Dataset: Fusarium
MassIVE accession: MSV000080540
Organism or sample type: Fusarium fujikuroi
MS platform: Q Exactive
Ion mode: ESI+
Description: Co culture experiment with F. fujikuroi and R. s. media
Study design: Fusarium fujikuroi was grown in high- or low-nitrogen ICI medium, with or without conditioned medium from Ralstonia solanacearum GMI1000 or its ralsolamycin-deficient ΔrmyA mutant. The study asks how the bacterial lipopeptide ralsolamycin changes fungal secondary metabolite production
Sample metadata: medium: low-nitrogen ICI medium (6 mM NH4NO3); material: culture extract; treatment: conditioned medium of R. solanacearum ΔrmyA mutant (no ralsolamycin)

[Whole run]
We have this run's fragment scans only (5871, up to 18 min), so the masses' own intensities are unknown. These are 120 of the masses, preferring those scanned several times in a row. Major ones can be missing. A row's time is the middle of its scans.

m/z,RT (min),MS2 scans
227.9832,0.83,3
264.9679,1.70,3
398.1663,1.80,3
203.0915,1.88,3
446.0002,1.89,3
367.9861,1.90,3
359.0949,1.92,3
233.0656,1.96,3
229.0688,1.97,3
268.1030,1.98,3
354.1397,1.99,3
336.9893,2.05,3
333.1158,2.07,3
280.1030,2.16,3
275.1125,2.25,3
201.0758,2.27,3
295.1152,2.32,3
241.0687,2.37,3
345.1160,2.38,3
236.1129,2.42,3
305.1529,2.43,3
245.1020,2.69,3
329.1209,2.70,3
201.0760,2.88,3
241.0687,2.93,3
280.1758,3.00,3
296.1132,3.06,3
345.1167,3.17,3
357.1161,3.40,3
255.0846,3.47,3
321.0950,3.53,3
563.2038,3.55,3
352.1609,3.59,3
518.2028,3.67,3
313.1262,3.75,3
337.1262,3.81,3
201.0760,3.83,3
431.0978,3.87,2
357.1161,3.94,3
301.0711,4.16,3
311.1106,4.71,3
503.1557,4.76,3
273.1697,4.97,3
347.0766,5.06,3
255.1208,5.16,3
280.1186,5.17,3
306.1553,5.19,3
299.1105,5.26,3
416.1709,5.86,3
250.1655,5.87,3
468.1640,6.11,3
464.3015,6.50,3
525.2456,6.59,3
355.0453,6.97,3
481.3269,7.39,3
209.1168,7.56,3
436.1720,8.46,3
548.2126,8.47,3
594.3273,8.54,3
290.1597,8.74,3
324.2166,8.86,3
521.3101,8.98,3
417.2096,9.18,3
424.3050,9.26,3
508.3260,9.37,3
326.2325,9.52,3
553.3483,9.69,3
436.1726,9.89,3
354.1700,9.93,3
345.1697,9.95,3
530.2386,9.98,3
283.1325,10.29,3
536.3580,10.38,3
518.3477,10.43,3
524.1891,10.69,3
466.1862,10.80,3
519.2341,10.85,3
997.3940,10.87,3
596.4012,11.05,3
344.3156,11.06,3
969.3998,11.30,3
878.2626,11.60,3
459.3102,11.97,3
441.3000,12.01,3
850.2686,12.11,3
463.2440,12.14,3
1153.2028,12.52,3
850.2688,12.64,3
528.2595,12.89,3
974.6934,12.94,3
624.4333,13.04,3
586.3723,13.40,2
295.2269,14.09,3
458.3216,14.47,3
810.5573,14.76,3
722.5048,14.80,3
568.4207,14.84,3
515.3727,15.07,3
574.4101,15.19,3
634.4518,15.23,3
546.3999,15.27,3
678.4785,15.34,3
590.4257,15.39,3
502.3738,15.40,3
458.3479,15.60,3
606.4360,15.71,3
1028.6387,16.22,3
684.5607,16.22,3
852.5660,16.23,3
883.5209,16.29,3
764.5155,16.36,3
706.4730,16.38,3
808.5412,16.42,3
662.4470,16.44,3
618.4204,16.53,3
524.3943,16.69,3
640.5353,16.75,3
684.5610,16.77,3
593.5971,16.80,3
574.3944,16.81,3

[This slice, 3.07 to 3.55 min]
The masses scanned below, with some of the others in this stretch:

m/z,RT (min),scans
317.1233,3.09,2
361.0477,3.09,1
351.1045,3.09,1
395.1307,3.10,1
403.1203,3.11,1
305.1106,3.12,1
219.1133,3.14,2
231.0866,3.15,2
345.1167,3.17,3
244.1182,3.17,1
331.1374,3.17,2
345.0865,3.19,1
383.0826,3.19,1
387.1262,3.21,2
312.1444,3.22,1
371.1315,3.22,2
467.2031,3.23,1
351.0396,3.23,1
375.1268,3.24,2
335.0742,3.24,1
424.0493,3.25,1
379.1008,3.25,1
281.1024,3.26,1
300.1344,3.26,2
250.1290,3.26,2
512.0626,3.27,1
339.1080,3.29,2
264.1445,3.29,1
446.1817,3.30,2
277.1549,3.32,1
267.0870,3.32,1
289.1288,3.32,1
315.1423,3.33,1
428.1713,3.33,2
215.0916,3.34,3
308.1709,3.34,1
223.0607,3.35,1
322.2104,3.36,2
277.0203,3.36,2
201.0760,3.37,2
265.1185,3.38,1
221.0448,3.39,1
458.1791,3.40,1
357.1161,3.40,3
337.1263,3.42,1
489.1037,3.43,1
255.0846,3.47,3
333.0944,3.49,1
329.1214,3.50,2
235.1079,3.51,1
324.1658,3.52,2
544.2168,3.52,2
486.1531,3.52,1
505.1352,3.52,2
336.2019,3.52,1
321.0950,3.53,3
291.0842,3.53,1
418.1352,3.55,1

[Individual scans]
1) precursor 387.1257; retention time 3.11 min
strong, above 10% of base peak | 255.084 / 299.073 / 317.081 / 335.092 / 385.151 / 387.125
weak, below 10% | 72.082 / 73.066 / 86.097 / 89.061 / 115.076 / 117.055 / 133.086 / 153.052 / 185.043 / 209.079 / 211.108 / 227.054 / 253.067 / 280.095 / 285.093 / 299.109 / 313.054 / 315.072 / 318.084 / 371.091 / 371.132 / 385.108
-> Neutral losses: C5H8O4 to 255.084. Fragments with one fitting formula: 133.086 C6H13O3+, 117.055 C5H9O3+, 89.061 C4H9O2+, 86.097 C5H12N+, 72.082 C4H10N+. Possible markers: 133.086 (polyethylene glycol unit), 89.061 (polyethylene glycol unit), 86.097 (leucine or isoleucine immonium).

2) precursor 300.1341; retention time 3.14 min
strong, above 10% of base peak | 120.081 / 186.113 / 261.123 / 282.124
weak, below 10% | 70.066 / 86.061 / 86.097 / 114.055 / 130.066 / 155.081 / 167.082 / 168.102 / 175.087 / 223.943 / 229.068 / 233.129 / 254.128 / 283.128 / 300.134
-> Neutral losses: H2O to 282.124. [M+H]+ of C16H17N3O3; a weak lead is O=C1C2CC3(O)c4ccccc4NC3N2C(=O)C2CCCN12 or something close to it.
Ranked candidates for C16H17N3O3 [M+H]+:
31% O=C1C2CC3(O)c4ccccc4NC3N2C(=O)C2CCCN12
69% not listed

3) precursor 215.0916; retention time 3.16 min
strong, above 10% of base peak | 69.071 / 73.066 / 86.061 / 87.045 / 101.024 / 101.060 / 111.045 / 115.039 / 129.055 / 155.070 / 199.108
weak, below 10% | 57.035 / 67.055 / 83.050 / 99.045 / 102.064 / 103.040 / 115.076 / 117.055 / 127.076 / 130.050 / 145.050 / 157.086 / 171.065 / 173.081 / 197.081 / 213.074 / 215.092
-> Neutral losses: C2H4O2 to 155.070. Tentative composition C10H15O5+. A better scan would help confirm this.

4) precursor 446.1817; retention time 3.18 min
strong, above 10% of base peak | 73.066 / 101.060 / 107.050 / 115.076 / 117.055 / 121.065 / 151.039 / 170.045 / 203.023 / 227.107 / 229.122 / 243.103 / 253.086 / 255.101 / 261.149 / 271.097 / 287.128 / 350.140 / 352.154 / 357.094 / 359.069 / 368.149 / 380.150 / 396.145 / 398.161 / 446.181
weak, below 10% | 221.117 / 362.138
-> Neutral losses: C8H13NO5 to 243.103. Fragments with one fitting formula: 117.055 C5H9O3+, 115.076 C6H11O2+, 107.050 C7H7O+, 101.060 C5H9O2+, 73.066 C4H9O+.

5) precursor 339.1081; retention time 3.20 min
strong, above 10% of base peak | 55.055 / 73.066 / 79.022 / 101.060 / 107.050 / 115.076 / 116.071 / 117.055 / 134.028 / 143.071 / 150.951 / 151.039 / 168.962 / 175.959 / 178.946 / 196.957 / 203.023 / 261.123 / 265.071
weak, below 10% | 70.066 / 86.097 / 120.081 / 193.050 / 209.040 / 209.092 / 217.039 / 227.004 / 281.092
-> Fragments with one fitting formula: 117.055 C5H9O3+, 115.076 C6H11O2+, 107.050 C7H7O+, 101.060 C5H9O2+, 73.066 C4H9O+.

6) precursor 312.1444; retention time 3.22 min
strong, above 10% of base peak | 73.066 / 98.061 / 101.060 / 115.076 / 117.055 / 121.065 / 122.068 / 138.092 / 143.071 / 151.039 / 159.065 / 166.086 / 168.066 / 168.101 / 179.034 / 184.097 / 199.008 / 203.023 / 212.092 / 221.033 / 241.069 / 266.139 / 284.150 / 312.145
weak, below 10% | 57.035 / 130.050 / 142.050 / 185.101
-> Tentative composition C15H22NO6+.

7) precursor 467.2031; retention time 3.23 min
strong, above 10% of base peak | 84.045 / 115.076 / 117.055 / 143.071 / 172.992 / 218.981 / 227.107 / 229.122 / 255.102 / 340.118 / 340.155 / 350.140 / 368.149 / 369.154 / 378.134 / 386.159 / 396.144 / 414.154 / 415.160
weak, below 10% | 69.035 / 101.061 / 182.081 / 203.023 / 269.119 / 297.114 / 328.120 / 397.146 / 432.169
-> Fragments with one fitting formula: 143.071 C7H11O3+, 117.055 C5H9O3+, 115.076 C6H11O2+, 101.061 C5H9O2+, 84.045 C4H6NO+. Possible markers: 84.045 (glutamate or glutamine fragment).

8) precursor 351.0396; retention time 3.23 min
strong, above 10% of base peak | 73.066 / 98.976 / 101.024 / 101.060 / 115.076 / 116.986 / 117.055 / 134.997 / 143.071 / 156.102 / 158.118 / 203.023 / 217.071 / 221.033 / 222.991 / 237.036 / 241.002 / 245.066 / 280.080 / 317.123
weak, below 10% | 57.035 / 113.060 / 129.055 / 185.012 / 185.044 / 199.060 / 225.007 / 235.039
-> Fragments with one fitting formula: 143.071 C7H11O3+, 117.055 C5H9O3+, 115.076 C6H11O2+, 101.060 C5H9O2+, 73.066 C4H9O+.

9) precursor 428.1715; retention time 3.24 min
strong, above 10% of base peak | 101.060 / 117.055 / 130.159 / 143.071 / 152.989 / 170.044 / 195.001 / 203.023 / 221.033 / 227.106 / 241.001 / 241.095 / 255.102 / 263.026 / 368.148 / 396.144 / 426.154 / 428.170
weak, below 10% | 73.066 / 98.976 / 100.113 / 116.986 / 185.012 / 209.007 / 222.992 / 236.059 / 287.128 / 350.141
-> Fragments with one fitting formula: 143.071 C7H11O3+, 130.159 C8H20N+, 117.055 C5H9O3+, 101.060 C5H9O2+, 73.066 C4H9O+.

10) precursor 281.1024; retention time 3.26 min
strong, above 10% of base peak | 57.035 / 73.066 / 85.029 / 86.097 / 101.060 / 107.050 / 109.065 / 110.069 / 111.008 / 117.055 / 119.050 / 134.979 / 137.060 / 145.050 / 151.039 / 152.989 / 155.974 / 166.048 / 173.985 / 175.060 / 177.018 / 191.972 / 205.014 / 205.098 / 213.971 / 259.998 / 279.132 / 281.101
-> Neutral losses: C6H10O5 to 119.050. Fragments with one fitting formula: 117.055 C5H9O3+, 111.008 C5H3O3+, 109.065 C7H9O+, 107.050 C7H7O+, 73.066 C4H9O+.

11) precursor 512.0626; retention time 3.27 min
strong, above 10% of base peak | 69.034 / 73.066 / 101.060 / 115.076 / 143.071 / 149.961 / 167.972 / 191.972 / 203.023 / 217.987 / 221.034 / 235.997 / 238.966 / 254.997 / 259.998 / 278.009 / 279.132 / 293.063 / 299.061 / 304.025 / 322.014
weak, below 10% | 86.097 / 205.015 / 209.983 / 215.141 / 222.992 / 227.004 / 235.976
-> Fragments with one fitting formula: 143.071 C7H11O3+, 115.076 C6H11O2+, 101.060 C5H9O2+, 73.066 C4H9O+, 69.034 C4H5O+.

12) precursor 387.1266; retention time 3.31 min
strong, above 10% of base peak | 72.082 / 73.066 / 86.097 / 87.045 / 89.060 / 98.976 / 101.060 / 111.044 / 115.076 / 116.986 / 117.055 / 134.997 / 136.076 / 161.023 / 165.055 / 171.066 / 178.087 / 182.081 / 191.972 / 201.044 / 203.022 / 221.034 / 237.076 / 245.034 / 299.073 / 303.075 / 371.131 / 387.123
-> Fragments with one fitting formula: 115.076 C6H11O2+, 111.044 C6H7O2+, 89.060 C4H9O2+, 87.045 C4H7O2+, 86.097 C5H12N+. Possible markers: 89.060 (polyethylene glycol unit), 86.097 (leucine or isoleucine immonium).

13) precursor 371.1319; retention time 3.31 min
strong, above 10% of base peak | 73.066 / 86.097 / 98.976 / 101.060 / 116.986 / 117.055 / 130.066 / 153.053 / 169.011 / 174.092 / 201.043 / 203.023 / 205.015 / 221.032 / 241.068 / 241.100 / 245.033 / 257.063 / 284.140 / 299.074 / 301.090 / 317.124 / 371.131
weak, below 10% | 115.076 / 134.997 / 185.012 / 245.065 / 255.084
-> Fragments with one fitting formula: 130.066 C9H8N+, 117.055 C5H9O3+, 115.076 C6H11O2+, 101.060 C5H9O2+, 86.097 C5H12N+. Possible markers: 130.066 (indole methylene), 86.097 (leucine or isoleucine immonium).

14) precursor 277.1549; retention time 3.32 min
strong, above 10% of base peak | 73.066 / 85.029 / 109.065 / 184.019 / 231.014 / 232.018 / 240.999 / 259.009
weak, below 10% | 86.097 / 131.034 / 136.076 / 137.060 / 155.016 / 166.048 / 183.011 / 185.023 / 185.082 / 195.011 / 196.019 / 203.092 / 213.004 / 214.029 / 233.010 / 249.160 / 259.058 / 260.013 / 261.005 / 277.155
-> The ion is C15H21N2O3+. A better scan would help confirm this. Some main peaks are unassigned, so the spectrum may be mixed.

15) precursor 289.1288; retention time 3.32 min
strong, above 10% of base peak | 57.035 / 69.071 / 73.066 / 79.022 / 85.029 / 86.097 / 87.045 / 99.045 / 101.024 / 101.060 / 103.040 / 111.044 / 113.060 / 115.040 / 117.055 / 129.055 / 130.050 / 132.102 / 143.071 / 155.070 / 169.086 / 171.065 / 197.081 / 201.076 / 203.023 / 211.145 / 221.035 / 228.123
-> Neutral losses: C6H10O4 to 143.071. Fragments with one fitting formula: 132.102 C6H14NO2+, 117.055 C5H9O3+, 101.060 C5H9O2+, 86.097 C5H12N+, 73.066 C4H9O+. Possible markers: 86.097 (leucine or isoleucine immonium). Formula candidates: C14H17N4O3+, score 0.30.

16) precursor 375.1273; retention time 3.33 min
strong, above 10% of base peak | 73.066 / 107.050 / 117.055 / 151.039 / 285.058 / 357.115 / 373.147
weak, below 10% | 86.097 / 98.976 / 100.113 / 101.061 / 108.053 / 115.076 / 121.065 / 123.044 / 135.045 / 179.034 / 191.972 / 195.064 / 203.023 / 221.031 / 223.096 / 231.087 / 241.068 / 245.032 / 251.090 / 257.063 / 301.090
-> Fragments with one fitting formula: 117.055 C5H9O3+, 107.050 C7H7O+, 101.061 C5H9O2+, 73.066 C4H9O+. Formula candidates: C15H20N4NaO6+, score 0.08.

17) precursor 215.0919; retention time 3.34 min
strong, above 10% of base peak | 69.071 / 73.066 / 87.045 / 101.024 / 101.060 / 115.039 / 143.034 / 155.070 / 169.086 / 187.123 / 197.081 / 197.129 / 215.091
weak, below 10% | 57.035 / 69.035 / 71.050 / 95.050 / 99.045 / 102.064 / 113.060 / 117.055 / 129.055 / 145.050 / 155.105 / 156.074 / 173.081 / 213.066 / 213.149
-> Fragment formulas: 155.070 C8H11O3+, 101.060 C5H9O2+, 87.045 C4H7O2+, 73.066 C4H9O+. Tentative composition C10H15O5+.

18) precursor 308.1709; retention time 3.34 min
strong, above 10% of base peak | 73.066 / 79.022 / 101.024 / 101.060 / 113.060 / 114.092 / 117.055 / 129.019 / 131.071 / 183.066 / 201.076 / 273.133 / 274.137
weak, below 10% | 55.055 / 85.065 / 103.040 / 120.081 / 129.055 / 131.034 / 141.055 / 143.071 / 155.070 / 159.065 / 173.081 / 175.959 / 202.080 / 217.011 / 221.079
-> Tentative composition C13H26NO7+.

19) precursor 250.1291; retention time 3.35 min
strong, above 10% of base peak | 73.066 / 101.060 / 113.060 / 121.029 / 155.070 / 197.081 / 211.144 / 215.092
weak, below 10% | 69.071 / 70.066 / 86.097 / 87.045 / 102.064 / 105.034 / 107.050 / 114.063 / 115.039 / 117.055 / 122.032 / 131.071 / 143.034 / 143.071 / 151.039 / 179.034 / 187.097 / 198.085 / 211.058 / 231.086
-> Tentative composition C10H20NO6+. A better scan would help confirm this.

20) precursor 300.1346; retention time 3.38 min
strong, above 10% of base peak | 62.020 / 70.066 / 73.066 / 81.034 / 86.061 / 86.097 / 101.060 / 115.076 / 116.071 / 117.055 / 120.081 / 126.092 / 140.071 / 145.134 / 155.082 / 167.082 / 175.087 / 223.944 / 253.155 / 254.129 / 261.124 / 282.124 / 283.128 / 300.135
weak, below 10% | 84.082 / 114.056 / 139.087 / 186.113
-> Ion C16H18N3O3+, likely [M+H]+ of C16H17N3O3; structure open.
Ranked candidates for C16H17N3O3 [M+H]+:
43% O=C1C2CC3(O)c4ccccc4NC3N2C(=O)C2CCCN12
57% not listed

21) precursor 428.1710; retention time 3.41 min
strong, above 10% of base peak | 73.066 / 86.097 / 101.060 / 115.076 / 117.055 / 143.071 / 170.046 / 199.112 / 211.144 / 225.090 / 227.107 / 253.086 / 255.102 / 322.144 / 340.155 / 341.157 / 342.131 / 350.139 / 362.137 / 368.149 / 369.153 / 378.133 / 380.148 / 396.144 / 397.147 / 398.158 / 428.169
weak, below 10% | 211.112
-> Fragments with one fitting formula: 143.071 C7H11O3+, 117.055 C5H9O3+, 101.060 C5H9O2+, 86.097 C5H12N+, 73.066 C4H9O+. Formula candidates: C23H26NO7+, score 0.59. Top candidate: [M+H]+ of C23H25NO7.

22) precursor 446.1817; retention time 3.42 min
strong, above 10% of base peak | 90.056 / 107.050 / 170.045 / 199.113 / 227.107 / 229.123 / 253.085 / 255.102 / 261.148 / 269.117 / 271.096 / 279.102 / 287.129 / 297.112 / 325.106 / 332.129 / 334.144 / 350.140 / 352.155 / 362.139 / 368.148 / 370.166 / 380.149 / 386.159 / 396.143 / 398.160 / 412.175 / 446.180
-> Tentative composition C23H28NO8+.

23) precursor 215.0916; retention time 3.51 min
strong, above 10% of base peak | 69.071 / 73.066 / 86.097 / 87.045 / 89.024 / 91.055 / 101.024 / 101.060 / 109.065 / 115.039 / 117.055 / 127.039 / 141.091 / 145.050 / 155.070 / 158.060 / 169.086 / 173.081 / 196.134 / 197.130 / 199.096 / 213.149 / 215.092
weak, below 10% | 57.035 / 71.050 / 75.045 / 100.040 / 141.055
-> Neutral losses: C2H2O to 173.081, CH2O2 to 169.086, C2H4O2 to 155.070, C2H2O3 to 141.091. Fragments with one fitting formula: 117.055 C5H9O3+, 115.039 C5H7O3+, 101.060 C5H9O2+, 87.045 C4H7O2+, 73.066 C4H9O+.

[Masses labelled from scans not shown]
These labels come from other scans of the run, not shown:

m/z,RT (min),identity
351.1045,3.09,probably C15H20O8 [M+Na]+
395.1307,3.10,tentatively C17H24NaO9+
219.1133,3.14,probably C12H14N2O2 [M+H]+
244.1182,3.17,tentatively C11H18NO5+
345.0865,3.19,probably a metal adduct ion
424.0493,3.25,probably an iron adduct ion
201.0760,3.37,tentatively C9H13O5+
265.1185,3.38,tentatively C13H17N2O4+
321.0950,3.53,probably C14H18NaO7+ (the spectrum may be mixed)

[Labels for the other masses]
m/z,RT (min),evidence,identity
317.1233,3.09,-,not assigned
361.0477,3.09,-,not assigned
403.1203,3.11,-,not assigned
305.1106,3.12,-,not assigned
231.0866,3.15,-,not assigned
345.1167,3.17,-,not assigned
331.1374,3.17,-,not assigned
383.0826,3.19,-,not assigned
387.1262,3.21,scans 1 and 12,not assigned
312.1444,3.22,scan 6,tentatively C15H22NO6+
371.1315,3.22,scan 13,not assigned
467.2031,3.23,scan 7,not assigned
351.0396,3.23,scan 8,not assigned
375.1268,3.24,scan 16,not assigned
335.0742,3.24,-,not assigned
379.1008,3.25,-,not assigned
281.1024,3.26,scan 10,not assigned
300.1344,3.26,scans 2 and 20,"tentatively O=C1C2CC3(O)c4ccccc4NC3N2C(=O)C2CCCN12 or an isomer, C16H17N3O3 [M+H]+"
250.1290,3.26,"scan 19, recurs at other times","tentatively C10H20NO6+ (perhaps background, or a peak's tail)"
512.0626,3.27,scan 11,not assigned
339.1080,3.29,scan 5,not assigned
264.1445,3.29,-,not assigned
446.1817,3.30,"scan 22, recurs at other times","tentatively C23H28NO8+ (perhaps background, or a peak's tail)"
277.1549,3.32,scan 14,probably C15H21N2O3+ (the spectrum may be mixed)
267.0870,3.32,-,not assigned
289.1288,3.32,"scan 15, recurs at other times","not assigned (perhaps background, or a peak's tail)"
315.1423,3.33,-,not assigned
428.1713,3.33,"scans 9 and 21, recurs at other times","not assigned (perhaps background, or a peak's tail)"
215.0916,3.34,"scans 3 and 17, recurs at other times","tentatively C10H15O5+ (perhaps background, or a peak's tail)"
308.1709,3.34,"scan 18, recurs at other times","tentatively C13H26NO7+ (perhaps background, or a peak's tail)"
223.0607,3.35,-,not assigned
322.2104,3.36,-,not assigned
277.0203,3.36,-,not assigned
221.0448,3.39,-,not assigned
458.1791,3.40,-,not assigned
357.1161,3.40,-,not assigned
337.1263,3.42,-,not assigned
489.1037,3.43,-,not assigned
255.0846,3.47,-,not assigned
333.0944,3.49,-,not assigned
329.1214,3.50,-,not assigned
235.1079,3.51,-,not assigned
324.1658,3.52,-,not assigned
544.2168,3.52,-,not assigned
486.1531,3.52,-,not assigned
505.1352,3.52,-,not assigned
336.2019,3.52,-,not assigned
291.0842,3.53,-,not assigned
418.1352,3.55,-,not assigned